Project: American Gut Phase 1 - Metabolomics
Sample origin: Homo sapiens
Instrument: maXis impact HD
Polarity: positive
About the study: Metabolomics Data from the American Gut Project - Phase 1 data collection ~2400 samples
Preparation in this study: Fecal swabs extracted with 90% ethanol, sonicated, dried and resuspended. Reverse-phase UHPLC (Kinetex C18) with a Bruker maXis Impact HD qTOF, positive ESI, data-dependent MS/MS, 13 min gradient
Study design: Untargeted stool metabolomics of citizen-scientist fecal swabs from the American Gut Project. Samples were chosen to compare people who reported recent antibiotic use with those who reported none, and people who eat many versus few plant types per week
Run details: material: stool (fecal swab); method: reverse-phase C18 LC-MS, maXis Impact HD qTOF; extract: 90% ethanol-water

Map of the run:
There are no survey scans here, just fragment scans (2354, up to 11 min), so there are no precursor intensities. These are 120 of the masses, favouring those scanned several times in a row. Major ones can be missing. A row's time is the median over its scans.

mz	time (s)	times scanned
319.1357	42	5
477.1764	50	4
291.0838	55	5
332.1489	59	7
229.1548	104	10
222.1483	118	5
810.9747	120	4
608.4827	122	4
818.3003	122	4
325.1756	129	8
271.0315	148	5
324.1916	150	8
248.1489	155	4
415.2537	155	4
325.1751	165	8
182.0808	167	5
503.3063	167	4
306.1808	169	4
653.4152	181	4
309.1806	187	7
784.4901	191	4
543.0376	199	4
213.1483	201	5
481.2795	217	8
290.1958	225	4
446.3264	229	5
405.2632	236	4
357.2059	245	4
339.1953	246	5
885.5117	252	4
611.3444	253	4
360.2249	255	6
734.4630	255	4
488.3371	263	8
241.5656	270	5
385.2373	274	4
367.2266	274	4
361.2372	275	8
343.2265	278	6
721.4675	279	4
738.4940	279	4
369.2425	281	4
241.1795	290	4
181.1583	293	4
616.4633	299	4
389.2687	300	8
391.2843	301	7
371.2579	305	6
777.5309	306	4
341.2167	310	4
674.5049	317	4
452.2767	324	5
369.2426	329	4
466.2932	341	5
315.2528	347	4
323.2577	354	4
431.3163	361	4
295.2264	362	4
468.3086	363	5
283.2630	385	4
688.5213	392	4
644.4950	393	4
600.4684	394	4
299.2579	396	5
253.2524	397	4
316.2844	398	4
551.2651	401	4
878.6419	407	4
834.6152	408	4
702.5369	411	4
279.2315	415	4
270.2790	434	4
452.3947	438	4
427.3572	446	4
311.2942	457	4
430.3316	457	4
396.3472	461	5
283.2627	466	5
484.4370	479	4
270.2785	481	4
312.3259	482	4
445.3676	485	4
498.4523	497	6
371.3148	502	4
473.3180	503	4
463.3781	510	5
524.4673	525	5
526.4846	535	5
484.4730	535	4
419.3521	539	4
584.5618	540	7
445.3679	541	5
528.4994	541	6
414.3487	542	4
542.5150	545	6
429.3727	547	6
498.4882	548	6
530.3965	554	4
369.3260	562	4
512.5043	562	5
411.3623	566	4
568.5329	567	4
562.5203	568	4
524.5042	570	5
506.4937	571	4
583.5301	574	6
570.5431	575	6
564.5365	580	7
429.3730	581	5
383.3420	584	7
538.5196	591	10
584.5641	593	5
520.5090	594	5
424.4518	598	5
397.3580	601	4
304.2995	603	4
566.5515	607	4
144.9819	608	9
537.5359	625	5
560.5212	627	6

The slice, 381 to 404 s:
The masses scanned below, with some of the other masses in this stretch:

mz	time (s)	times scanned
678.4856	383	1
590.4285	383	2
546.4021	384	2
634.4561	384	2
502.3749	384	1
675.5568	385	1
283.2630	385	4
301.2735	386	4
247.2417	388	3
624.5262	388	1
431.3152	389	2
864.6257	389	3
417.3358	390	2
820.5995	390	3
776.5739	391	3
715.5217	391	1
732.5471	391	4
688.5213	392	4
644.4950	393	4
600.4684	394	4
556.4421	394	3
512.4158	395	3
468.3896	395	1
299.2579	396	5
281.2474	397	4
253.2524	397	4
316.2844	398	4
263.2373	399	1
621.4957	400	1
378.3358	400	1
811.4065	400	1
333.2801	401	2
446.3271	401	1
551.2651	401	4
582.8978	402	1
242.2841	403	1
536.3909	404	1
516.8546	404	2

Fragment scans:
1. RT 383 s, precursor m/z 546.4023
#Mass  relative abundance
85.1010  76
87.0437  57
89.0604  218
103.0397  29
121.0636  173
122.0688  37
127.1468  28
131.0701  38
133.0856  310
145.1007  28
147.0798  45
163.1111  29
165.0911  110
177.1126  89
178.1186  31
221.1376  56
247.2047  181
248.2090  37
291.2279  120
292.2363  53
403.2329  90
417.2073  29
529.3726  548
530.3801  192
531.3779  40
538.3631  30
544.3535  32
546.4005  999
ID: C29H56NO8+; most likely C29H52O8 as [M+NH4]+. No structure assigned. (p = 0.87).
Peak formulas, by exact mass: m/z 85.1010 C6H13+; m/z 87.0437 C4H7O2+; m/z 103.0397 C4H7O3+; m/z 131.0701 C6H11O3+; m/z 145.1007 C11H13+; m/z 147.0798 C10H11O+; m/z 163.1111 C11H15O+; m/z 165.0911 C10H13O2+; m/z 247.2047 C17H27O+; m/z 403.2329 C20H35O8+; m/z 529.3726 C29H53O8+; m/z 546.4005 C29H56NO8+ (precursor)
Structure candidates for C29H52O8 [M+NH4]+, most likely first: CCCCCCC(C)(C)c1ccc(OCCOCCOCCOCCOCCOCCOCCO)cc1, p=21%; CCCCCCCCCc1ccc(OCCOCCOCCOCCOCCOCCOCCO)cc1, p=12%; none of these, p=67%

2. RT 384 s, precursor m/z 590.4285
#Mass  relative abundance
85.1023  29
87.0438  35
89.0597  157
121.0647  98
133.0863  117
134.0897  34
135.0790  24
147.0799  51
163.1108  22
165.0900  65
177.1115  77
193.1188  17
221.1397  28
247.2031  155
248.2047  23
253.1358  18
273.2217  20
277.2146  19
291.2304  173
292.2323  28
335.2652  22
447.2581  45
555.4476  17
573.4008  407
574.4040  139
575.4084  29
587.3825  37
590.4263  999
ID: C31H60NO9+; most likely C31H56O9 as [M+NH4]+. No structure assigned. (p = 0.77).
Peak formulas, by exact mass: m/z 87.0438 C4H7O2+; m/z 121.0647 C8H9O+; m/z 147.0799 C10H11O+; m/z 163.1108 C11H15O+; m/z 165.0900 C10H13O2+; m/z 273.2217 C19H29O+; m/z 277.2146 C18H29O2+; m/z 291.2304 C19H31O2+; m/z 447.2581 C22H39O9+; m/z 573.4008 C31H57O9+; m/z 590.4263 C31H60NO9+ (precursor)
Structure candidates for C31H56O9 [M+NH4]+, most likely first: CCCCCCC(C)(C)c1ccc(OCCOCCOCCOCCOCCOCCOCCOCCO)cc1, p=19%; CCCCCCCCCc1ccc(OCCOCCOCCOCCOCCOCCOCCOCCO)cc1, p=18%; none of these, p=63%

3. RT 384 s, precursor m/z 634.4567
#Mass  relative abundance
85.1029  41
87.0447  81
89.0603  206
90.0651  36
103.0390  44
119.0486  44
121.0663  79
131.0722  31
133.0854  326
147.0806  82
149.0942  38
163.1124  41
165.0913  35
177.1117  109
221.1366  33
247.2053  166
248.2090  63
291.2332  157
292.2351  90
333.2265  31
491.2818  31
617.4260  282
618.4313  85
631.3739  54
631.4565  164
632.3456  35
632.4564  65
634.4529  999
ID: Low-mass fragments fit 165.0913 C10H13O2+, 103.0390 C4H7O3+, 89.0603 C4H9O2+, 87.0447 C4H7O2+.

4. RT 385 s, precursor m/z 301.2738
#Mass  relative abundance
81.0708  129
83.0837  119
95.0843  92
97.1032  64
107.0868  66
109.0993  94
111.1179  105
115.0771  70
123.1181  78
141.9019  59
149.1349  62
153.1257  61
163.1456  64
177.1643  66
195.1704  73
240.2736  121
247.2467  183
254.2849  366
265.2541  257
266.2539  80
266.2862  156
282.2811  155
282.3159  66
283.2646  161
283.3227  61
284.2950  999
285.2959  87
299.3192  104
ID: Ion formula C18H37O3+; adduct and structure open. A better scan would help confirm this. Much of the strong signal is not assigned to this ion.

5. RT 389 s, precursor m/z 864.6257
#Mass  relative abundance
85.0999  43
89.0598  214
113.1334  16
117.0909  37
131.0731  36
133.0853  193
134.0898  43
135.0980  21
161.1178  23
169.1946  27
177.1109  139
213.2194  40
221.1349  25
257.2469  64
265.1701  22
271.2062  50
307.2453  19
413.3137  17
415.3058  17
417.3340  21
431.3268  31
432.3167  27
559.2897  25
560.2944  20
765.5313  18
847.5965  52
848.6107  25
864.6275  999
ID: C42H90NO16+; most likely C42H86O16 as [M+NH4]+. No structure assigned. (p = 0.72).
Peak formulas, by exact mass: m/z 89.0598 C4H9O2+; m/z 117.0909 C6H13O2+; m/z 133.0853 C6H13O3+; m/z 161.1178 C8H17O3+; m/z 169.1946 C12H25+; m/z 257.2469 C16H33O2+; m/z 271.2062 C19H27O+; m/z 415.3058 C23H43O6+; m/z 417.3340 C27H45O3+; m/z 765.5313 C40H77O13+; m/z 847.5965 C42H87O16+; m/z 864.6275 C42H90NO16+ (precursor)

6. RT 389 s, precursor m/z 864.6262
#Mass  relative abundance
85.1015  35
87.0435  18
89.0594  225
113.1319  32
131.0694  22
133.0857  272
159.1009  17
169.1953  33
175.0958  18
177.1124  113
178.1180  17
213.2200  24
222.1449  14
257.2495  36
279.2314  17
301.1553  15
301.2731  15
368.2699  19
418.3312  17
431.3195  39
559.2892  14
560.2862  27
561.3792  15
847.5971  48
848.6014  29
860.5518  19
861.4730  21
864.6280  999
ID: C42H90NO16+; most likely C42H86O16 as [M+NH4]+. No structure assigned. (p = 0.73).
Peak formulas, by exact mass: m/z 85.1015 C6H13+; m/z 87.0435 C4H7O2+; m/z 89.0594 C4H9O2+; m/z 113.1319 C8H17+; m/z 131.0694 C6H11O3+; m/z 133.0857 C6H13O3+; m/z 159.1009 C8H15O3+; m/z 169.1953 C12H25+; m/z 175.0958 C8H15O4+; m/z 177.1124 C8H17O4+; m/z 213.2200 C14H29O+; m/z 279.2314 C18H31O2+; m/z 301.2731 C18H37O3+; m/z 418.3312 C26H44NO3+; m/z 431.3195 C30H41NO+•; m/z 847.5971 C42H87O16+; m/z 864.6280 C42H90NO16+ (precursor)

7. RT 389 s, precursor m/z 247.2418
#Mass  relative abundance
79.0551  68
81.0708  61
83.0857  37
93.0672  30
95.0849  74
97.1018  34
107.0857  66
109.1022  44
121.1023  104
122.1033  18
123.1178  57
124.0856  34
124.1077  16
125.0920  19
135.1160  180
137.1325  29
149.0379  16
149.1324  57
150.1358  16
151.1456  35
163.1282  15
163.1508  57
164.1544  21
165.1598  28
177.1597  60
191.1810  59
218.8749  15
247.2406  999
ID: Tentative composition C18H31+. A better scan would help confirm this.

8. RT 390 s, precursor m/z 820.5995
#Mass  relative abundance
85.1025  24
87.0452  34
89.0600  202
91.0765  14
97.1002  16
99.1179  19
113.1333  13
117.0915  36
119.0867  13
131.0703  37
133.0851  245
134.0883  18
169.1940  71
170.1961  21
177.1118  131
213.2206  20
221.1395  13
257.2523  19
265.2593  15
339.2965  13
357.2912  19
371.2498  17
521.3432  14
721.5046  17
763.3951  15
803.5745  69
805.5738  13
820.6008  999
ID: C40H86NO15+; most likely C40H82O15 as [M+NH4]+. No structure assigned. (p = 0.82). Class: Organooxygen compounds.
Peak formulas, by exact mass: m/z 89.0600 C4H9O2+; m/z 97.1002 C7H13+; m/z 113.1333 C8H17+; m/z 117.0915 C6H13O2+; m/z 131.0703 C6H11O3+; m/z 133.0851 C6H13O3+; m/z 169.1940 C12H25+; m/z 177.1118 C8H17O4+; m/z 213.2206 C14H29O+; m/z 803.5745 C40H83O15+; m/z 820.6008 C40H86NO15+ (precursor)
Structure candidates for C40H82O15 [M+NH4]+, most likely first: CCCCCCCCCCCCOCCOCCOCCOCCOCCOCCOCCOCCOCCOCCOCCOCCOCCOCCO, p=44%; none of these, p=56%

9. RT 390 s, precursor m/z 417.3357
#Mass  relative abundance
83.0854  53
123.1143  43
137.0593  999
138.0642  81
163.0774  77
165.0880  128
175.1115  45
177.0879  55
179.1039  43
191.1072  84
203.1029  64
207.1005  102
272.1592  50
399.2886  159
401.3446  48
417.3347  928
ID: Ion formula C27H45O3+; adduct and structure open. Possibly formed in the source. (p = 0.91).
Peak formulas, by exact mass: m/z 83.0854 C6H11+; m/z 137.0593 C8H9O2+; m/z 175.1115 C12H15O+; m/z 191.1072 C12H15O2+; m/z 207.1005 C12H15O3+; m/z 417.3347 C27H45O3+ (precursor)

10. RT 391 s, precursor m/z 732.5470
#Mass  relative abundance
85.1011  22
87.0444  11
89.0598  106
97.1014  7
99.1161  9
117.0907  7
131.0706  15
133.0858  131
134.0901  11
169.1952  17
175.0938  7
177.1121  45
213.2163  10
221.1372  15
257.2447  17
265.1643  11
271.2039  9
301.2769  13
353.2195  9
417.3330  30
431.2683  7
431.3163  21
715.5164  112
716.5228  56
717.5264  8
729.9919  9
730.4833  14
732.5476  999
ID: [M+NH4]+ of C36H74O13; a weak lead is CCCCCCCCCCCCOCCOCCOCCOCCOCCOCCOCCOCCOCCOCCOCCOCCO or something close to it. (p = 0.52). Class: Organooxygen compounds.
Peak formulas, by exact mass: m/z 85.1011 C6H13+; m/z 87.0444 C4H7O2+; m/z 89.0598 C4H9O2+; m/z 97.1014 C7H13+; m/z 99.1161 C7H15+; m/z 117.0907 C6H13O2+; m/z 131.0706 C6H11O3+; m/z 133.0858 C6H13O3+; m/z 169.1952 C12H25+; m/z 177.1121 C8H17O4+; m/z 221.1372 C10H21O5+; m/z 265.1643 C12H25O6+; m/z 715.5164 C36H75O13+; m/z 732.5476 C36H78NO13+ (precursor)
Structure candidates for C36H74O13 [M+NH4]+, most likely first: CCCCCCCCCCCCOCCOCCOCCOCCOCCOCCOCCOCCOCCOCCOCCOCCO, p=42%; none of these, p=58%

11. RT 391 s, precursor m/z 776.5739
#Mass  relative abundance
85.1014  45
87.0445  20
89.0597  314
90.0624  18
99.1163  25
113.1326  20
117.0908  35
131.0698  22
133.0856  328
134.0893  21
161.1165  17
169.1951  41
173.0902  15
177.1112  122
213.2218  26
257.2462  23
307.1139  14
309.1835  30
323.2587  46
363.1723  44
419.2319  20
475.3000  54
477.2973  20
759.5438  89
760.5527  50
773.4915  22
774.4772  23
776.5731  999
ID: [M+NH4]+ of C38H78O14; a weak lead is CCCCCCCCCCCCOCCOCCOCCOCCOCCOCCOCCOCCOCCOCCOCCOCCOCCO or something close to it. (p = 0.52). Class: Organooxygen compounds.
Peak formulas, by exact mass: m/z 85.1014 C6H13+; m/z 87.0445 C4H7O2+; m/z 89.0597 C4H9O2+; m/z 99.1163 C7H15+; m/z 113.1326 C8H17+; m/z 117.0908 C6H13O2+; m/z 131.0698 C6H11O3+; m/z 133.0856 C6H13O3+; m/z 161.1165 C8H17O3+; m/z 169.1951 C12H25+; m/z 177.1112 C8H17O4+; m/z 213.2218 C14H29O+; m/z 257.2462 C16H33O2+; m/z 309.1835 C21H25O2+; m/z 323.2587 C20H35O3+; m/z 759.5438 C38H79O14+; m/z 776.5731 C38H82NO14+ (precursor)
Structure candidates for C38H78O14 [M+NH4]+, most likely first: CCCCCCCCCCCCOCCOCCOCCOCCOCCOCCOCCOCCOCCOCCOCCOCCOCCO, p=37%; none of these, p=63%

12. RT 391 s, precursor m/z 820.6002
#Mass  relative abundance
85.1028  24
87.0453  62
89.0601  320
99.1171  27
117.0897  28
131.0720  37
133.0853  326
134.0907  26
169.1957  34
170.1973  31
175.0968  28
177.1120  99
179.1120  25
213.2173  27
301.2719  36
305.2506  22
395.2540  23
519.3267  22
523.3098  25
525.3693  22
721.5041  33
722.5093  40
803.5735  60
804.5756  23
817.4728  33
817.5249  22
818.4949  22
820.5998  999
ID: C40H86NO15+; most likely C40H82O15 as [M+NH4]+. No structure assigned. A better scan would help confirm this. (p = 0.70).
Peak formulas, by exact mass: m/z 89.0601 C4H9O2+; m/z 99.1171 C7H15+; m/z 133.0853 C6H13O3+; m/z 169.1957 C12H25+; m/z 175.0968 C8H15O4+; m/z 177.1120 C8H17O4+; m/z 301.2719 C18H37O3+; m/z 803.5735 C40H83O15+; m/z 820.5998 C40H86NO15+ (precursor)
Structure candidates for C40H82O15 [M+NH4]+, most likely first: CCCCCCCCCCCCOCCOCCOCCOCCOCCOCCOCCOCCOCCOCCOCCOCCOCCOCCO, p=24%; CCCCCCOCCOCCOCCOCCOCCOCCOCCOCCOCCOCCOCCOCCOCCOCCOCCCCCC, p=10%; none of these, p=66%

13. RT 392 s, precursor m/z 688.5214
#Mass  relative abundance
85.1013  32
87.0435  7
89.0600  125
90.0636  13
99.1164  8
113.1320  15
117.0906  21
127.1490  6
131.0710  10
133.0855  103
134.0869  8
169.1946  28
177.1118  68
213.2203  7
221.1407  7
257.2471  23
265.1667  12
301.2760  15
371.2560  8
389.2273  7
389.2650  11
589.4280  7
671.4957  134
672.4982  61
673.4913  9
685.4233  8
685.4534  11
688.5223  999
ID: C34H74NO12+; most likely C34H70O12 as [M+NH4]+. No structure assigned. (p = 0.87). Class: Organooxygen compounds.
Peak formulas, by exact mass: m/z 85.1013 C6H13+; m/z 87.0435 C4H7O2+; m/z 89.0600 C4H9O2+; m/z 99.1164 C7H15+; m/z 113.1320 C8H17+; m/z 117.0906 C6H13O2+; m/z 131.0710 C6H11O3+; m/z 133.0855 C6H13O3+; m/z 169.1946 C12H25+; m/z 177.1118 C8H17O4+; m/z 213.2203 C14H29O+; m/z 257.2471 C16H33O2+; m/z 301.2760 C21H35N+•; m/z 371.2560 C24H35O3+; m/z 589.4280 C32H61O9+; m/z 671.4957 C34H71O12+; m/z 688.5223 C34H74NO12+ (precursor)
Structure candidates for C34H70O12 [M+NH4]+, most likely first: CCCCCCCCCCCCOCCOCCOCCOCCOCCOCCOCCOCCOCCOCCOCCO, p=48%; none of these, p=52%

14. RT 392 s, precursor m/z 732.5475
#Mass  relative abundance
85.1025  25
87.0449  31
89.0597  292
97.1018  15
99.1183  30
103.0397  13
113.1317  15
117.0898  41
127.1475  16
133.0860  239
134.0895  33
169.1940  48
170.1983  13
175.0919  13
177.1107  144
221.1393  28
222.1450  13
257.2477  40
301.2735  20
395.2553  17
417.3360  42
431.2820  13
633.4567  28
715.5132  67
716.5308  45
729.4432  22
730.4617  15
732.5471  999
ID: [M+NH4]+ of C36H74O13; a weak lead is CCCCCCCCCCCCOCCOCCOCCOCCOCCOCCOCCOCCOCCOCCOCCOCCO or something close to it. A better scan would help confirm this. (p = 0.51).
Peak formulas, by exact mass: m/z 87.0449 C4H7O2+; m/z 89.0597 C4H9O2+; m/z 97.1018 C7H13+; m/z 103.0397 C4H7O3+; m/z 113.1317 C8H17+; m/z 127.1475 C9H19+; m/z 133.0860 C6H13O3+; m/z 169.1940 C12H25+; m/z 257.2477 C16H33O2+; m/z 301.2735 C18H37O3+; m/z 633.4567 C34H65O10+; m/z 732.5471 C36H78NO13+ (precursor)
Structure candidates for C36H74O13 [M+NH4]+, most likely first: CCCCCCCCCCCCOCCOCCOCCOCCOCCOCCOCCOCCOCCOCCOCCOCCO, p=31%; none of these, p=69%

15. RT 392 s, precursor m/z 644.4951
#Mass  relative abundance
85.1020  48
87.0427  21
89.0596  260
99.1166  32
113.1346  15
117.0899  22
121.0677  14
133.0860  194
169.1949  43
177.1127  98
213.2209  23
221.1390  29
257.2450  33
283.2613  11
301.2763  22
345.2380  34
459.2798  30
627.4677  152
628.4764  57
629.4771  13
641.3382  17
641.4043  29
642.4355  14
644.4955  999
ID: C32H70NO11+; most likely C32H66O11 as [M+NH4]+. No structure assigned. (p = 0.91). Class: Organooxygen compounds. A better scan would help confirm this.
Peak formulas, by exact mass: m/z 85.1020 C6H13+; m/z 89.0596 C4H9O2+; m/z 99.1166 C7H15+; m/z 117.0899 C6H13O2+; m/z 133.0860 C6H13O3+; m/z 169.1949 C12H25+; m/z 177.1127 C8H17O4+; m/z 213.2209 C14H29O+; m/z 221.1390 C10H21O5+; m/z 459.2798 C20H43O11+; m/z 627.4677 C32H67O11+; m/z 644.4955 C32H70NO11+ (precursor)
Structure candidates for C32H66O11 [M+NH4]+, most likely first: CCCCCCCCCCCCOCCOCCOCCOCCOCCOCCOCCOCCOCCOCCO, p=46%; none of these, p=54%

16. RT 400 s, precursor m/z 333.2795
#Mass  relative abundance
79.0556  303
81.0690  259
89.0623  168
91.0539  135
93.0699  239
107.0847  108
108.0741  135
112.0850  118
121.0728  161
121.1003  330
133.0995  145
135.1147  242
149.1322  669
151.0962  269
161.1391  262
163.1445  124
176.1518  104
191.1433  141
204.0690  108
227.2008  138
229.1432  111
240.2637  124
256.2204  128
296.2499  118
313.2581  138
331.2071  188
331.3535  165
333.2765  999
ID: Tentative composition C22H37O2+.

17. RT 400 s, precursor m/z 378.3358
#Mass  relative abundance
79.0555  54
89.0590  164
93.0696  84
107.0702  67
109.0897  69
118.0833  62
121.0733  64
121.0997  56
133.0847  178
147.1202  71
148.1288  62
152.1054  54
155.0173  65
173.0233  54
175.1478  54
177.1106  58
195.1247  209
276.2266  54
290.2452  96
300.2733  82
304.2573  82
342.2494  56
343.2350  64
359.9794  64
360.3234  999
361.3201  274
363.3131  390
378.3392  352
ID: Tentative composition C24H44NO2+.

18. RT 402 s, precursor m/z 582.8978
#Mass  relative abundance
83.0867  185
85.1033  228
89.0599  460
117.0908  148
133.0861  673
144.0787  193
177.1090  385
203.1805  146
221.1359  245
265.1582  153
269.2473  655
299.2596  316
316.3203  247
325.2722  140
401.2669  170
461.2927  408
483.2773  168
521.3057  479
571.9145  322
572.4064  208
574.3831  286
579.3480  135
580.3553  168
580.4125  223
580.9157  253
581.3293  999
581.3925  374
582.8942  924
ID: Low-mass fragments fit 133.0861 C6H13O3+, 117.0908 C6H13O2+, 89.0599 C4H9O2+.

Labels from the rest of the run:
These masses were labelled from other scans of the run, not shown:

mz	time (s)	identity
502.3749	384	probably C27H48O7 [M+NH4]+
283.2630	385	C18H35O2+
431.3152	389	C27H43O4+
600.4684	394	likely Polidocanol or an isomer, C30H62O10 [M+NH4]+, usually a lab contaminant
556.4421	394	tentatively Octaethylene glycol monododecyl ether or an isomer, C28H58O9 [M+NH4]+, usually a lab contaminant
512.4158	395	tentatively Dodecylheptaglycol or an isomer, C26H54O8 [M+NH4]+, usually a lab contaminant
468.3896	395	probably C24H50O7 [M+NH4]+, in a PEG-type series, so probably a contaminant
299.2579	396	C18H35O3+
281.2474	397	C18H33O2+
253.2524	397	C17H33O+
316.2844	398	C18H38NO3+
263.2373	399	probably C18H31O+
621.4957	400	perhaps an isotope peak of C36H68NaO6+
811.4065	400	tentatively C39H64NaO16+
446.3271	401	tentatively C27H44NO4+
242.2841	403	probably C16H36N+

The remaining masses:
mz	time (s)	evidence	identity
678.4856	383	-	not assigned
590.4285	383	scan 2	probably C31H56O9 [M+NH4]+
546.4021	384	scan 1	probably C29H52O8 [M+NH4]+
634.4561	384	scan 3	not assigned
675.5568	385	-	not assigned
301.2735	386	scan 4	probably C18H37O3+ (the spectrum may be mixed)
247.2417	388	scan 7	tentatively C18H31+
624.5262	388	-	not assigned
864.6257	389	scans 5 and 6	probably C42H86O16 [M+NH4]+, in a PEG-type series, so probably a contaminant
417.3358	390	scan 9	C27H45O3+
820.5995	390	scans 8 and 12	probably C40H82O15 [M+NH4]+, in a PEG-type series, so probably a contaminant
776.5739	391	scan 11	tentatively CCCCCCCCCCCCOCCOCCOCCOCCOCCOCCOCCOCCOCCOCCOCCOCCOCCO or an isomer, C38H78O14 [M+NH4]+, usually a lab contaminant
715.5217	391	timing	probably [M+H]+ of the molecule that gives 732.5471 (C36H74O13), usually a lab contaminant
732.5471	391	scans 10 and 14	tentatively CCCCCCCCCCCCOCCOCCOCCOCCOCCOCCOCCOCCOCCOCCOCCOCCO or an isomer, C36H74O13 [M+NH4]+, usually a lab contaminant
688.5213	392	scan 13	probably C34H70O12 [M+NH4]+, in a PEG-type series, so probably a contaminant
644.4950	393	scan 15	probably C32H66O11 [M+NH4]+, in a PEG-type series, so probably a contaminant
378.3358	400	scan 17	tentatively C24H44NO2+
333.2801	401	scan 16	tentatively C22H37O2+
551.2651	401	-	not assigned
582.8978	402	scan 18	not assigned
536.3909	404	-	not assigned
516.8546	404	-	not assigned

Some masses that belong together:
- At 391 s, 2 masses probably come from one molecule, tentatively CCCCCCCCCCCCOCCOCCOCCOCCOCCOCCOCCOCCOCCOCCOCCOCCO or an isomer (C36H74O13), usually a lab contaminant: 732.5471 [M+NH4]+ and 715.5217 [M+H]+.